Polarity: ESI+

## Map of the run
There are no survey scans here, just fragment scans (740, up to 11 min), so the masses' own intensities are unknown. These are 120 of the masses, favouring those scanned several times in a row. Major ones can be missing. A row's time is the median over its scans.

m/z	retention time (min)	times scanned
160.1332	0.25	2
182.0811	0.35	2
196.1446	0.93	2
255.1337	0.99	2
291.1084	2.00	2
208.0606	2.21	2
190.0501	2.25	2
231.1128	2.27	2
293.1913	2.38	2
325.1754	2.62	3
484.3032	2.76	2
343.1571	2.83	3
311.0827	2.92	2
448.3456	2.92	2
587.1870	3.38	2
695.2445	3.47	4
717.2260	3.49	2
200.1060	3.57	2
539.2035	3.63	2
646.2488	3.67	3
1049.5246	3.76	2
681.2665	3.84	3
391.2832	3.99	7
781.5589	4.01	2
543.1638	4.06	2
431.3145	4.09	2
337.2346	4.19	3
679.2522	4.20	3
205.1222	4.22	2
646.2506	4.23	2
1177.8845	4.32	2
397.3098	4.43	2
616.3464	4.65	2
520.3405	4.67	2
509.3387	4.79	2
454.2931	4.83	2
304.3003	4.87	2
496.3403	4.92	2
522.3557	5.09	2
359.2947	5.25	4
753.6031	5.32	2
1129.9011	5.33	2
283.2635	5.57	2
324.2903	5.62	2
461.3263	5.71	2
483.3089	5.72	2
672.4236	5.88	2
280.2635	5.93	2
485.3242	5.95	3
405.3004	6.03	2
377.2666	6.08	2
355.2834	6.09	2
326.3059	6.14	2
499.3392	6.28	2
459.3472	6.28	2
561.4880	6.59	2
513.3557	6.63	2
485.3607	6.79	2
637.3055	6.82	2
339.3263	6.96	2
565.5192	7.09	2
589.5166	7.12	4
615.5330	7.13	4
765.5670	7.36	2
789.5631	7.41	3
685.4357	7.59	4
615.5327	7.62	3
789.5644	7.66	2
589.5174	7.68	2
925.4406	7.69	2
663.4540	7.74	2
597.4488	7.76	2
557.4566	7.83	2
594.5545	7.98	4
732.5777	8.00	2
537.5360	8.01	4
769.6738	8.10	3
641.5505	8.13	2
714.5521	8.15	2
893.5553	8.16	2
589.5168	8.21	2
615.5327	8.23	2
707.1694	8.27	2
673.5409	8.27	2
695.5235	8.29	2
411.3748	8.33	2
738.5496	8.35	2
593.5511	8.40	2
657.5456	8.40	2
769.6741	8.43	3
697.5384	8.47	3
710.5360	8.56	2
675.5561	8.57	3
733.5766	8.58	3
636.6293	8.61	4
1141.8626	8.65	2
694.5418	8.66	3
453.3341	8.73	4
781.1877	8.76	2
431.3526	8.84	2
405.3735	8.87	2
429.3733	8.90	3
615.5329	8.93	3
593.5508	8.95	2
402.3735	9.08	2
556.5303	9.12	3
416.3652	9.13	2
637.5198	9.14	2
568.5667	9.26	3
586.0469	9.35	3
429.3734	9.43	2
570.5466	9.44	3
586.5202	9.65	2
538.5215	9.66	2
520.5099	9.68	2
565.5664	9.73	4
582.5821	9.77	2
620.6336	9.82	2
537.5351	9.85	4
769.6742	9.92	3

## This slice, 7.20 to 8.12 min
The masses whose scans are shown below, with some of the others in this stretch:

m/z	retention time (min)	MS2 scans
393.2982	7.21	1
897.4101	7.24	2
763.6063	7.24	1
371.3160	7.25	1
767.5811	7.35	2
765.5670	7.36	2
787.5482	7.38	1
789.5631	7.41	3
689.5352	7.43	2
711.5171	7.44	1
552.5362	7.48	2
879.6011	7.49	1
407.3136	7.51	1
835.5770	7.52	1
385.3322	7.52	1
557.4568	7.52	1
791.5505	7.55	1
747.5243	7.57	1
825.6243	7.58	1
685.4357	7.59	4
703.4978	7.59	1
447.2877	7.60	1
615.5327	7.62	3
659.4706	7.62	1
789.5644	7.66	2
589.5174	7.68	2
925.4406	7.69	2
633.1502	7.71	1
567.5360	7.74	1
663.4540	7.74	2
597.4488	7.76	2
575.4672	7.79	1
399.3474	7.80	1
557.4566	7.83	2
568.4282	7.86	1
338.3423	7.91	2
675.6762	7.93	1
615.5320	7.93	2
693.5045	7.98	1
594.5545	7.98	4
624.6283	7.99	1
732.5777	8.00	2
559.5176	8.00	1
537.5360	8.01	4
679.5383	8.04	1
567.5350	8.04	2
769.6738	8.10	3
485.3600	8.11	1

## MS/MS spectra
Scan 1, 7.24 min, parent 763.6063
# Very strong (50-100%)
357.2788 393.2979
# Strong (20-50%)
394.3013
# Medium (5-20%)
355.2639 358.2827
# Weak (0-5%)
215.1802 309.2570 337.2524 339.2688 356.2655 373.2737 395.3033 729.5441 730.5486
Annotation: A weak lead: MG 19:1, C22H42O4, [2M+Na]+. This ion alone may not settle the call.
Assigned peaks:
- 357.2788 C24H37O2+
- 355.2639 C24H35O2+
- 339.2688 C24H35O+

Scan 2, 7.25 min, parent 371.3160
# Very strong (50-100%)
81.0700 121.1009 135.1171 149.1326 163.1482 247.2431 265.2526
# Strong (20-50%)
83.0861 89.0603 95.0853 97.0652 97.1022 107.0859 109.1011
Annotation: Appears at about the same time as scan 1, and the two masses fit one molecule, C22H42O4, as [2M+Na]+ there and [M+H]+ here. A weak lead: MG 19:1, C22H42O4, [M+H]+.
Assigned peaks:
- 265.2526 C18H33O+
- 163.1482 C12H19+
- 149.1326 C11H17+
- 135.1171 C10H15+
- 121.1009 C9H13+
- 109.1011 C8H13+
- 107.0859 C8H11+
- 97.1022 C7H13+
- 97.0652 C6H9O+
- 95.0853 C7H11+
- 83.0861 C6H11+
- 81.0700 C6H9+

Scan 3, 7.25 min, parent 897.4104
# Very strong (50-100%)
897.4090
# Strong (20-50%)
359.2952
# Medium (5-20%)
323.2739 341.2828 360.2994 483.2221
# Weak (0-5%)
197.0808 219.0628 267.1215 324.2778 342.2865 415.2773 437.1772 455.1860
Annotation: Likely formula C42H66O19 ([M+Na]+, ion C42H66NaO19+). This scan alone may not settle the call.
Assigned peaks:
- 897.4090 precursor
- 359.2952 C24H39O2+
- 323.2739 C24H35+
- 219.0628 C10H12NaO4+
- 197.0808 C10H13O4+
Chance of each structure for C42H66O19 [M+Na]+:
- CC(=O)OC1C(OC(=O)C(C)C)C(COC(=O)C(C)C)OC1(COC(=O)C(C)C)OC1OC(COC(=O)C(C)C)C(OC(=O)C(C)C)C(OC(=O)C(C)C)C1OC(=O)C(C)C, p=8%
- CC(=O)OCC1OC(OC2OC(COC(=O)C(C)C)C(OC(=O)C(C)C)C(OC(=O)C(C)C)C2OC(=O)C(C)C)C(OC(=O)C(C)C)C(OC(=O)C(C)C)C1OC(=O)C(C)C, p=7%
- CC(=O)OC1C(COC(=O)C(C)C)OC(OC2OC(COC(=O)C(C)C)C(OC(=O)C(C)C)C(OC(=O)C(C)C)C2OC(=O)C(C)C)C(OC(=O)C(C)C)C1OC(=O)C(C)C, p=6%
- other, p=79%

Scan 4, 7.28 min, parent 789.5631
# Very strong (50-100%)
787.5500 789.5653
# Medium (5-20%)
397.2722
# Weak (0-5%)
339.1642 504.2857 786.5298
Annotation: Ion formula probably C48H78NaO7+. This scan alone may not settle the call.

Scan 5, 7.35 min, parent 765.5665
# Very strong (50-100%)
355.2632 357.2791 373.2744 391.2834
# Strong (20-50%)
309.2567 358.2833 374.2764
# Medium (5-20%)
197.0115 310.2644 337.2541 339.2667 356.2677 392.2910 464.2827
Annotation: Likely formula C48H76O7 ([M+H]+, ion C48H77O7+).
Assigned peaks:
- 392.2910 C24H40O4+•
- 391.2834 C24H39O4+
- 373.2744 C24H37O3+
- 357.2791 C24H37O2+
- 355.2632 C24H35O2+
- 339.2667 C24H35O+
- 337.2541 C24H33O+
- 310.2644 C23H34+•
- 309.2567 C23H33+
Chance of each structure:
- CC(CCC(=O)OC1CCC2(C)C(C1)CC(O)C1C2CCC2(C)C(C(C)CCC(=O)O)CCC12)C1CCC2C3C(=O)CC4CC(O)CCC4(C)C3CCC12C as [M+H]+, p=22%
- CC(CCC(=O)O)C1CCC2C3C(O)CC4CC(OC(=O)CCC(C)C5CCC6C7C(O)CC8CC(O)CCC8(C)C7CC(O)C56C)CCC4(C)C3CCC12C as [M+H-H2O]+, p=9%
- CC(CCC(=O)OC1CCC2(C)C(CCC3C2CC(O)C2(C)C(C(C)CCC(=O)O)CCC32)C1)C1CCC2C3CCC4CC(O)CCC4(C)C3CC(=O)C12C as [M+H]+, p=4%
- CC(CCC(=O)O)C1CCC2C3C(O)CC4CC(OC(=O)CCC(C)C5CCC6C7CCC8CC(O)CCC8(C)C7CC(=O)C56C)CCC4(C)C3CCC12C as [M+H]+ (in silico), p=3%
- other, p=62%

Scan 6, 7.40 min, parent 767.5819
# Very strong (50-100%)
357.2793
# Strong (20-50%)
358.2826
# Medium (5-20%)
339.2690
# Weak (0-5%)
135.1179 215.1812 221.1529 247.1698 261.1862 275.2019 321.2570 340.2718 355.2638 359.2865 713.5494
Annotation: Likely formula C48H78O7 ([M+H]+, ion C48H79O7+). Likely class: Steroids and steroid derivatives.
Assigned peaks:
- 357.2793 C24H37O2+
- 339.2690 C24H35O+
Chance of each structure for C48H78O7 [M+H]+:
- CC(CCC(=O)OC1CCC2(C)C(C1)CC(O)C1C2CCC2(C)C(C(C)CCC(=O)O)CCC12)C1CCC2C3C(O)CC4CC(O)CCC4(C)C3CCC12C, p=12%
- CC(CCC(=O)OC1CCC2(C)C(CCC3C2CC(O)C2(C)C(C(C)CCC(=O)O)CCC32)C1)C1CCC2C3CCC4CC(O)CCC4(C)C3CC(O)C12C, p=8%
- CC(CCC(=O)O)C1CCC2C3C(O)CC4CC(OC(=O)CCC(C)C5CCC6C7CCC8CC(O)CCC8(C)C7CC(O)C56C)CCC4(C)C3CCC12C, p=3%
- CC(CCC(=O)OC1CCC2(C)C(C1)CC(O)C1C2CCC2(C)C(C(C)CCC(=O)O)CCC12)C1CCC2C3CC(O)C4CC(O)CCC4(C)C3CCC12C, p=3%
- CC(CCC(=O)OC1CC2CC(O)CCC2(C)C2CCC3(C)C(C(C)CCC(=O)O)CCC3C12)C1CCC2C3C(O)CC4CC(O)CCC4(C)C3CCC12C, p=3%
- other, p=71%

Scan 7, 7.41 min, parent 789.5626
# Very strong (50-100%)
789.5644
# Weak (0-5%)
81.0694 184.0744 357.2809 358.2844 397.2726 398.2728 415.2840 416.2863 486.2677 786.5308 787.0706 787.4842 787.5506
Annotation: Elutes with scan 6, and together they fit one molecule, C48H78O7, as [M+H]+ there and [M+Na]+ here. Likely CC(CCC(=O)O)C1CCC2C3C(O)CC4CC(OC(=O)CCC(C)C5CCC6C7CCC8CC(O)CCC8(C)C7CC(O)C56C)CCC4(C)C3CCC12C or a close isomer (C48H78O7, [M+Na]+).
Assigned peaks:
- 789.5644 precursor
- 357.2809 C24H37O2+
- 81.0694 C6H9+
Chance of each structure for C48H78O7 [M+Na]+:
- CC(CCC(=O)O)C1CCC2C3C(O)CC4CC(OC(=O)CCC(C)C5CCC6C7CCC8CC(O)CCC8(C)C7CC(O)C56C)CCC4(C)C3CCC12C, p=17%
- CC(CCC(=O)OC1CCC2(C)C(CCC3C2CC(O)C2(C)C(C(C)CCC(=O)O)CCC32)C1)C1CCC2C3CCC4CC(O)CCC4(C)C3CC(O)C12C, p=10%
- CC(CCC(=O)OC1CCC2(C)C(C1)CC(O)C1C2CCC2(C)C(C(C)CCC(=O)O)CCC12)C1CCC2C3C(O)CC4CC(O)CCC4(C)C3CCC12C, p=7%
- CC(CCC(=O)OC1CC2CC(O)CCC2(C)C2CCC3(C)C(C(C)CCC(=O)O)CCC3C12)C1CCC2C3C(O)CC4CC(O)CCC4(C)C3CCC12C, p=4%
- CC(CCC(=O)OC1CCC2(C)C(CCC3C2CC(O)C2(C)C(C(C)CCC(=O)O)CCC32)C1)C1CCC2C3C(O)CC4CC(O)CCC4(C)C3CCC12C, p=3%
- other, p=59%

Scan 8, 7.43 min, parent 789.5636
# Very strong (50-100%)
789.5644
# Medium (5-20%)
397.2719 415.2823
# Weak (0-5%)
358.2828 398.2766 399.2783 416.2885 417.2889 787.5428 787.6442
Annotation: Elutes with scan 6, and the two masses fit one molecule, C48H78O7, as [M+H]+ there and [M+Na]+ here. Likely CC(CCC(=O)O)C1CCC2C3C(O)CC4CC(OC(=O)CCC(C)C5CCC6C7CCC8CC(O)CCC8(C)C7CC(O)C56C)CCC4(C)C3CCC12C or a close isomer (C48H78O7, [M+Na]+).
Chance of each structure for C48H78O7 [M+Na]+:
- CC(CCC(=O)O)C1CCC2C3C(O)CC4CC(OC(=O)CCC(C)C5CCC6C7CCC8CC(O)CCC8(C)C7CC(O)C56C)CCC4(C)C3CCC12C, p=18%
- CC(CCC(=O)OC1CCC2(C)C(CCC3C2CC(O)C2(C)C(C(C)CCC(=O)O)CCC32)C1)C1CCC2C3CCC4CC(O)CCC4(C)C3CC(O)C12C, p=10%
- CC(CCC(=O)OC1CCC2(C)C(C1)CC(O)C1C2CCC2(C)C(C(C)CCC(=O)O)CCC12)C1CCC2C3C(O)CC4CC(O)CCC4(C)C3CCC12C, p=7%
- CC(CCC(=O)OC1CC2CC(O)CCC2(C)C2CCC3(C)C(C(C)CCC(=O)O)CCC3C12)C1CCC2C3C(O)CC4CC(O)CCC4(C)C3CCC12C, p=4%
- CC(CCC(=O)OC1CCC2(C)C(CCC3C2CC(O)C2(C)C(C(C)CCC(=O)O)CCC32)C1)C1CCC2C3C(O)CC4CC(O)CCC4(C)C3CCC12C, p=3%
- other, p=58%

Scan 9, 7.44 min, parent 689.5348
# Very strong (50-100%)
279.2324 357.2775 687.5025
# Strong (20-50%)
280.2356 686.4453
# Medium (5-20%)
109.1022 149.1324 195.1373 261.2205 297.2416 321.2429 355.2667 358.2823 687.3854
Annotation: By mass alone: 149.1324 C11H17+, 109.1022 C8H13+.

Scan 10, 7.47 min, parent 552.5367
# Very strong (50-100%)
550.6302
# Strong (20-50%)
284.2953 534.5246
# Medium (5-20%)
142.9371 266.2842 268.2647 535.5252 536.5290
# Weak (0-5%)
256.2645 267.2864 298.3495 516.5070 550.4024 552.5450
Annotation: Ion formula C35H70NO3+; adduct and structure open.

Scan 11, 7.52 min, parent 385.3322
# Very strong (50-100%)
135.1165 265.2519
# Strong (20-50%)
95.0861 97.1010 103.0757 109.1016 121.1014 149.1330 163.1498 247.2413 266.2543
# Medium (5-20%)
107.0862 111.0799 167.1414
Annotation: Likely the lipid MG 20:1 (C23H44O4, [M+H]+).
Assigned peaks:
- 265.2519 C18H33O+
- 149.1330 C11H17+
- 135.1165 C10H15+
- 121.1014 C9H13+
- 111.0799 C7H11O+
- 109.1016 C8H13+
- 107.0862 C8H11+
- 103.0757 C5H11O2+
- 97.1010 C7H13+
- 95.0861 C7H11+

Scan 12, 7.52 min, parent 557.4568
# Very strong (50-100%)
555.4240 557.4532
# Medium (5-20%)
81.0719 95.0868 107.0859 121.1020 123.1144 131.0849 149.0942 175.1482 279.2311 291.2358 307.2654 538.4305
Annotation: Ion formula probably C36H61O4+.

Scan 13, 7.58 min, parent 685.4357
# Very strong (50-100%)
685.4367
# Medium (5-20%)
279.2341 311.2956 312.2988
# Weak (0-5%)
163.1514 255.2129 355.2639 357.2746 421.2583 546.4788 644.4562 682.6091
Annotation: Ion formula C42H63NaO4P+; adduct and structure open. This ion alone may not settle the call.

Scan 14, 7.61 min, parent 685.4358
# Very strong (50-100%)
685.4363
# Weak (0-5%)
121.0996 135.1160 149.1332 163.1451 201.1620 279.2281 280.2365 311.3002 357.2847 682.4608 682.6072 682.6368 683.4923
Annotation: Ion formula C42H63NaO4P+; adduct and structure open. This ion alone may not settle the call.

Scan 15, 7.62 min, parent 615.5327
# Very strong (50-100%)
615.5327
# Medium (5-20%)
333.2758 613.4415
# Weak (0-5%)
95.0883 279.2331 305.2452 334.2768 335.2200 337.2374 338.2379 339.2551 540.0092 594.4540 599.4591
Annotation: Unassigned.

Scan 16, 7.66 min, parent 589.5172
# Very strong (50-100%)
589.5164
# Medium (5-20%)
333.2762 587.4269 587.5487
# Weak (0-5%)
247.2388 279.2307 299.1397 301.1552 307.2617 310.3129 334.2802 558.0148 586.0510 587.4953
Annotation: Ion formula probably C36H70NaO4+. This ion alone may not settle the call.

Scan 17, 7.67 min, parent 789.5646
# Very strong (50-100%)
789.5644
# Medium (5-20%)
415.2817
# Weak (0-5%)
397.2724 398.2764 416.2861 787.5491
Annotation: Likely CC(CCC(=O)O)C1CCC2C3C(O)CC4CC(OC(=O)CCC(C)C5CCC6C7CCC8CC(O)CCC8(C)C7CC(O)C56C)CCC4(C)C3CCC12C or a close isomer (C48H78O7, [M+Na]+). Likely class: Steroids and steroid derivatives.
Chance of each structure for C48H78O7 [M+Na]+:
- CC(CCC(=O)O)C1CCC2C3C(O)CC4CC(OC(=O)CCC(C)C5CCC6C7CCC8CC(O)CCC8(C)C7CC(O)C56C)CCC4(C)C3CCC12C, p=18%
- CC(CCC(=O)OC1CCC2(C)C(CCC3C2CC(O)C2(C)C(C(C)CCC(=O)O)CCC32)C1)C1CCC2C3CCC4CC(O)CCC4(C)C3CC(O)C12C, p=10%
- CC(CCC(=O)OC1CCC2(C)C(C1)CC(O)C1C2CCC2(C)C(C(C)CCC(=O)O)CCC12)C1CCC2C3C(O)CC4CC(O)CCC4(C)C3CCC12C, p=7%
- CC(CCC(=O)OC1CC2CC(O)CCC2(C)C2CCC3(C)C(C(C)CCC(=O)O)CCC3C12)C1CCC2C3C(O)CC4CC(O)CCC4(C)C3CCC12C, p=4%
- CC(CCC(=O)OC1CCC2(C)C(CCC3C2CC(O)C2(C)C(C(C)CCC(=O)O)CCC32)C1)C1CCC2C3C(O)CC4CC(O)CCC4(C)C3CCC12C, p=3%
- other, p=58%

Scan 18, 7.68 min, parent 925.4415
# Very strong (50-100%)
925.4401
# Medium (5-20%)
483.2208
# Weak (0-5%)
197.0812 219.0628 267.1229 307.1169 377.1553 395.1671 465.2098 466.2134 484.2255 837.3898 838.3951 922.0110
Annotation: Likely formula C44H70O19 ([M+Na]+, ion C44H70NaO19+).
Assigned peaks:
- 925.4401 precursor
- 395.1671 C18H28NaO8+
- 267.1229 C14H19O5+
- 219.0628 C10H12NaO4+
- 197.0812 C10H13O4+
Chance of each structure for C44H70O19 [M+Na]+:
- CC(C)C(=O)OCC1OC(OC2(COC(=O)C(C)C)OC(COC(=O)C(C)C)C(OC(=O)C(C)C)C2OC(=O)C(C)C)C(OC(=O)C(C)C)C(OC(=O)C(C)C)C1OC(=O)C(C)C, p=24%
- CCCC(=O)OCC1OC(OC2C(COC(=O)CCC)OC(COC(=O)CCC)(OC(=O)CCC)C2OC(=O)CCC)C(OC(=O)CCC)C(OC(=O)CCC)C1OC(=O)CCC, p=11%
- CC(C)C(=O)OCC1OC(OC2C(COC(=O)C(C)C)OC(OC(=O)C(C)C)C(OC(=O)C(C)C)C2OC(=O)C(C)C)C(OC(=O)C(C)C)C(OC(=O)C(C)C)C1OC(=O)C(C)C, p=8%
- CC(C)C(=O)OCC1OC(OC2OC(COC(=O)C(C)C)C(OC(=O)C(C)C)C(OC(=O)C(C)C)C2OC(=O)C(C)C)C(OC(=O)C(C)C)C(OC(=O)C(C)C)C1OC(=O)C(C)C, p=7%
- CCCC(=O)OCC1OC(OC2(COC(=O)CCC)OC(COC(=O)CCC)C(OC(=O)CCC)C2OC(=O)CCC)C(OC(=O)CCC)C(OC(=O)CCC)C1OC(=O)CCC, p=7%
- other, p=43%

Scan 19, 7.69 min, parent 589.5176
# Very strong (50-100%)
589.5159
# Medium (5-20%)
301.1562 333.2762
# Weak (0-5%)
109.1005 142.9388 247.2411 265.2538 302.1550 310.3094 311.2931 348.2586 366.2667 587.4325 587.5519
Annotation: Ion formula C36H70NaO4+; adduct and structure open. This ion alone may not settle the call.

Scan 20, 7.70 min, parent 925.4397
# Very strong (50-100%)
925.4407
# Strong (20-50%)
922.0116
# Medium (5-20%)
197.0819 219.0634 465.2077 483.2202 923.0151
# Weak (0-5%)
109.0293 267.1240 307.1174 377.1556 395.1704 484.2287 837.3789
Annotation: Ion formula probably C44H70NaO19+.

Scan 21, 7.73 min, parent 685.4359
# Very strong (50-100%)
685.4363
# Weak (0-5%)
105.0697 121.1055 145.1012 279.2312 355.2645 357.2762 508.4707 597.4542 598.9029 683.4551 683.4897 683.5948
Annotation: Ion formula C42H63NaO4P+; adduct and structure open. This ion alone may not settle the call.

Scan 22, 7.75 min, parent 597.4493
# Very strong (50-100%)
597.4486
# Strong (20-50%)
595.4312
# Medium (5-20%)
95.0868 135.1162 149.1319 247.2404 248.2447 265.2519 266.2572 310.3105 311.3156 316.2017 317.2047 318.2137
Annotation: Ion formula probably C36H62NaO5+. This ion alone may not settle the call.

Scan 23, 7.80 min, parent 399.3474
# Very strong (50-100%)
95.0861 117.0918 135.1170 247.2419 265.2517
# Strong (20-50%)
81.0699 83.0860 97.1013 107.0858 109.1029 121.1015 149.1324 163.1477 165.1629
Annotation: Likely formula C24H46O4 ([M+H]+, ion C24H47O4+).
Assigned peaks:
- 265.2517 C18H33O+
- 165.1629 C12H21+
- 163.1477 C12H19+
- 149.1324 C11H17+
- 135.1170 C10H15+
- 121.1015 C9H13+
- 117.0918 C6H13O2+
- 107.0858 C8H11+
- 97.1013 C7H13+
- 95.0861 C7H11+
- 83.0860 C6H11+
- 81.0699 C6H9+

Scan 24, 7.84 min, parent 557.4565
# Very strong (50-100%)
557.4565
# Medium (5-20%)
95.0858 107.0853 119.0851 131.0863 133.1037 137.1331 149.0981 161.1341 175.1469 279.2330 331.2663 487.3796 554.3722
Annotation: Ion formula probably C36H61O4+.

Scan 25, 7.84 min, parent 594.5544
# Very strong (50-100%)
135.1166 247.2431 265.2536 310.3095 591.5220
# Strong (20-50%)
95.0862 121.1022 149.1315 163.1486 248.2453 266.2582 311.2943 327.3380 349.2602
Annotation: By mass alone: 163.1486 C12H19+, 135.1166 C10H15+, 121.1022 C9H13+, 95.0862 C7H11+.

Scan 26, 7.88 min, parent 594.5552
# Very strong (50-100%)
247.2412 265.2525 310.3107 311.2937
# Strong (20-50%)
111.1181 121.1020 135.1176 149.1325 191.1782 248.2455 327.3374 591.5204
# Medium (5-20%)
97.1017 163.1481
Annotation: By mass alone: 163.1481 C12H19+, 149.1325 C11H17+, 135.1176 C10H15+, 121.1020 C9H13+, 97.1017 C7H13+.

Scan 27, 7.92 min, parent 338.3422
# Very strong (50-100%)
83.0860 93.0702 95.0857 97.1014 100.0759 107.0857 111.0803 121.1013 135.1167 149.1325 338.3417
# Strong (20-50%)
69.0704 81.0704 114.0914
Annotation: Ion formula C22H44NO+; adduct and structure open.
Assigned peaks:
- 338.3417 precursor
- 149.1325 C11H17+
- 135.1167 C10H15+
- 121.1013 C9H13+
- 114.0914 C6H12NO+
- 111.0803 C7H11O+
- 107.0857 C8H11+
- 100.0759 C5H10NO+
- 97.1014 C7H13+
- 95.0857 C7H11+
- 93.0702 C7H9+
- 83.0860 C6H11+
- 81.0704 C6H9+
- 69.0704 C5H9+

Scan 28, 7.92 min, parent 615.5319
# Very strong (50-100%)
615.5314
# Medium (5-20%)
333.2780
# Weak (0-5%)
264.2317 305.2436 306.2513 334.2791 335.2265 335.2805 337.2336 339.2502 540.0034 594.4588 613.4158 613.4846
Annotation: Ion formula probably C38H72NaO4+.
Assigned peaks:
- 615.5314 precursor
- 339.2502 C18H36NaO4+
- 337.2336 C18H34NaO4+
- 305.2436 C18H34NaO2+

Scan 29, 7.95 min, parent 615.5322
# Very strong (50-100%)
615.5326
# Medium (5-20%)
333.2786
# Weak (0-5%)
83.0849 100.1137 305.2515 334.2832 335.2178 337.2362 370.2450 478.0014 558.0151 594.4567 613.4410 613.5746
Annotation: Ion formula probably C38H72NaO4+.
Assigned peaks:
- 615.5326 precursor
- 335.2178 C18H32NaO4+
- 333.2786 C22H37O2+
- 83.0849 C6H11+

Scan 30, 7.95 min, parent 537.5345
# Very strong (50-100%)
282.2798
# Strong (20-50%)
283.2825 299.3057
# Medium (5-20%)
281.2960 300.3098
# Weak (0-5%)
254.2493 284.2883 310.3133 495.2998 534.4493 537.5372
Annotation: [M+H]+ of C34H68N2O2; a weak lead is N-[2-(hexadecanoylamino)ethyl]hexadecanamide, CCCCCCCCCCCCCCCC(=O)NCCNC(=O)CCCCCCCCCCCCCCC or something close to it.
Assigned peaks:
- 537.5372 precursor
- 299.3057 C18H39N2O+
- 282.2798 C18H36NO+
- 281.2960 C18H37N2+

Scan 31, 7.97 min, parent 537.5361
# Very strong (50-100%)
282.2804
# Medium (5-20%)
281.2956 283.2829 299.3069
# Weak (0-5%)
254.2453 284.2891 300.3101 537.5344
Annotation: [M+H]+ of C34H68N2O2; a weak lead is N-[2-(hexadecanoylamino)ethyl]hexadecanamide, CCCCCCCCCCCCCCCC(=O)NCCNC(=O)CCCCCCCCCCCCCCC or something close to it.
Assigned peaks:
- 537.5344 precursor
- 299.3069 C18H39N2O+
- 282.2804 C18H36NO+
- 281.2956 C18H37N2+

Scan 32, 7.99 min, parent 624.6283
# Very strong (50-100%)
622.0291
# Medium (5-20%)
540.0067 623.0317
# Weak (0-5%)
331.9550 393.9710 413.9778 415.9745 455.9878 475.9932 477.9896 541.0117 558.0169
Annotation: Ion formula probably C40H82NO3+. Some main peaks are unassigned, so the spectrum may be mixed.

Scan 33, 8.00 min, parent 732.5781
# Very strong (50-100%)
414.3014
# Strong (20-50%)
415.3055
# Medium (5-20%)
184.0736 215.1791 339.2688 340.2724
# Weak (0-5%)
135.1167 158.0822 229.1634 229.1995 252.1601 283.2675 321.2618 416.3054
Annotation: Likely formula C44H77NO7 ([M+H]+, ion C44H78NO7+).
Assigned peaks:
- 414.3014 C26H40NO3+
- 339.2688 C24H35O+
- 321.2618 C17H37O5+
- 252.1601 C14H22NO3+
- 215.1791 C16H23+
Chance of each structure for C44H77NO7 [M+H]+:
- CCCCCCC(O)CCCCCCCCCCC(=O)OC1CCC2(C)C(CCC3C2CC(O)C2(C)C(C(C)CCC(=O)NCC(=O)O)CCC32)C1 (in silico), p=16%
- other, p=84%

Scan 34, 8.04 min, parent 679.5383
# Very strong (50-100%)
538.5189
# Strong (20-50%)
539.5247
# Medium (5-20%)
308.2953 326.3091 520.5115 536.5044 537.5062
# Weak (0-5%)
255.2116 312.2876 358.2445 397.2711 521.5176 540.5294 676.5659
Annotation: [M+H]+ of PE-Cer 34:0;O3, C36H75N2O7P.
Assigned peaks:
- 538.5189 C34H68NO3+
- 536.5044 C34H66NO3+
- 520.5115 C34H66NO2+
- 308.2953 C20H38NO+

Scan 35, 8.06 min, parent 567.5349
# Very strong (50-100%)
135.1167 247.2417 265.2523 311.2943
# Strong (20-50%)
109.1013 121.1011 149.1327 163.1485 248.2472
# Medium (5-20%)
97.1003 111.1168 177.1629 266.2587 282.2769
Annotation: Ion formula C36H71O4+; adduct and structure open.
Assigned peaks:
- 311.2943 C20H39O2+
- 265.2523 C18H33O+
- 247.2417 C18H31+
- 177.1629 C13H21+
- 163.1485 C12H19+
- 149.1327 C11H17+
- 135.1167 C10H15+
- 121.1011 C9H13+
- 111.1168 C8H15+
- 109.1013 C8H13+
- 97.1003 C7H13+

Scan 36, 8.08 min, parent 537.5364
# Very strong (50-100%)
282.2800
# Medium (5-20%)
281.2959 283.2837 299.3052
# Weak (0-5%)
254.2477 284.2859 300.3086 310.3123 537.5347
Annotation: [M+H]+ of C34H68N2O2; a weak lead is N-[2-(hexadecanoylamino)ethyl]hexadecanamide, CCCCCCCCCCCCCCCC(=O)NCCNC(=O)CCCCCCCCCCCCCCC or something close to it.
Assigned peaks:
- 537.5347 precursor
- 299.3052 C18H39N2O+
- 282.2800 C18H36NO+
- 281.2959 C18H37N2+

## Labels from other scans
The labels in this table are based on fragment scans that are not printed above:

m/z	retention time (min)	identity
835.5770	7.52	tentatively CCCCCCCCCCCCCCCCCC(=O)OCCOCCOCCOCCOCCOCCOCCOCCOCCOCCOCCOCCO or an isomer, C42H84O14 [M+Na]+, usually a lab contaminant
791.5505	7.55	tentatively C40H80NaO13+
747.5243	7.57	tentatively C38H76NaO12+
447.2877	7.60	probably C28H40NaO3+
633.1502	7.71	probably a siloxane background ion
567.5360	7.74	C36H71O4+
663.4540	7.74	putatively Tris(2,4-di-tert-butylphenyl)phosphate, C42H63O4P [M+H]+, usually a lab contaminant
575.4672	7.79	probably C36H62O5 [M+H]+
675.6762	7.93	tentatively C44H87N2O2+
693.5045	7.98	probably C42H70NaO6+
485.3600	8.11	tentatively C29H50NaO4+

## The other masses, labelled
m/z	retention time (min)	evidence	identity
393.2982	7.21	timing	probably [M+Na]+ of the molecule that gives 371.3160 (tentatively MG 19:1)
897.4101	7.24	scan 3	probably C42H66O19 [M+Na]+
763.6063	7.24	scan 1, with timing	probably [2M+Na]+ of the molecule that gives 371.3160 (tentatively MG 19:1)
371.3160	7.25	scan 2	tentatively MG 19:1, C22H42O4 [M+H]+
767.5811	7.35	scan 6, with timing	probably [M+H]+ of the molecule that gives 789.5631 (C48H78O7)
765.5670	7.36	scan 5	probably C48H76O7 [M+H]+
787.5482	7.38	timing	probably [M+Na]+ of the molecule that gives 765.5670 (C48H76O7)
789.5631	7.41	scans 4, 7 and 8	likely CC(CCC(=O)O)C1CCC2C3C(O)CC4CC(OC(=O)CCC(C)C5CCC6C7CCC8CC(O)CCC8(C)C7CC(O)C56C)CCC4(C)C3CCC12C or an isomer, C48H78O7 [M+Na]+
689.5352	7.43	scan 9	no label
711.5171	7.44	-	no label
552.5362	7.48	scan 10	probably C35H70NO3+
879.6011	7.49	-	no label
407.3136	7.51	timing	probably [M+Na]+ of the molecule that gives 385.3322 (likely MG 20:1)
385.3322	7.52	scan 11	likely MG 20:1, C23H44O4 [M+H]+
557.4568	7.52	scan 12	tentatively C36H61O4+
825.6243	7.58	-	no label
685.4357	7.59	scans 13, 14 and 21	probably C42H63NaO4P+
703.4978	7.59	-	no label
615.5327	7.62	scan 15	no label
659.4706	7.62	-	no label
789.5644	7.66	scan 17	likely CC(CCC(=O)O)C1CCC2C3C(O)CC4CC(OC(=O)CCC(C)C5CCC6C7CCC8CC(O)CCC8(C)C7CC(O)C56C)CCC4(C)C3CCC12C or an isomer, C48H78O7 [M+Na]+
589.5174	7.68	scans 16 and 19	tentatively C36H70NaO4+
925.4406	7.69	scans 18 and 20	probably C44H70O19 [M+Na]+
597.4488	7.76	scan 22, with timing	probably [M+Na]+ of the molecule that gives 575.4672 (C36H62O5)
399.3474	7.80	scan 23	probably C24H46O4 [M+H]+
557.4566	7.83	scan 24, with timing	probably [M+H-H2O]+ of the molecule that gives 575.4672 (C36H62O5)
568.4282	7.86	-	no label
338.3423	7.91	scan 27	C22H44NO+
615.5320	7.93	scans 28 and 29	tentatively C38H72NaO4+
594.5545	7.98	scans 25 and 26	no label
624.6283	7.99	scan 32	tentatively C40H82NO3+ (the spectrum may be mixed)
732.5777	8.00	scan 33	probably C44H77NO7 [M+H]+
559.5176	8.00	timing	probably [M+Na]+ of the molecule that gives 537.5360 (tentatively N-[2-(hexadecanoylamino)ethyl]hexadecanamide or an isomer), usually a lab contaminant
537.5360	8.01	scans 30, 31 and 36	tentatively N-[2-(hexadecanoylamino)ethyl]hexadecanamide or an isomer, C34H68N2O2 [M+H]+, usually a lab contaminant
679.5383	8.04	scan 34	PE-Cer 34:0;O3, C36H75N2O7P [M+H]+
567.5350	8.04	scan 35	C36H71O4+
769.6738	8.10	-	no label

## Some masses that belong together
- At 7.25 min, 3 masses probably come from one molecule, tentatively MG 19:1 (C22H42O4): 371.3160 [M+H]+, 393.2982 [M+Na]+ and 763.6063 [2M+Na]+.
- At 7.36 min, 2 masses probably come from one molecule, C48H76O7: 765.5670 [M+H]+ and 787.5482 [M+Na]+.
- At 7.41 min, 2 masses probably come from one molecule, likely CC(CCC(=O)O)C1CCC2C3C(O)CC4CC(OC(=O)CCC(C)C5CCC6C7CCC8CC(O)CCC8(C)C7CC(O)C56C)CCC4(C)C3CCC12C or an isomer (C48H78O7): 789.5631 [M+Na]+ and 767.5811 [M+H]+.
- At 7.52 min, 2 masses probably come from one molecule, likely MG 20:1 (C23H44O4): 385.3322 [M+H]+ and 407.3136 [M+Na]+.
- At 7.79 min, 3 masses probably come from one molecule, C36H62O5: 575.4672 [M+H]+, 597.4488 [M+Na]+ and 557.4566 [M+H-H2O]+.
- At 8.01 min, 2 masses probably come from one molecule, tentatively N-[2-(hexadecanoylamino)ethyl]hexadecanamide or an isomer (C34H68N2O2), usually a lab contaminant: 537.5360 [M+H]+ and 559.5176 [M+Na]+.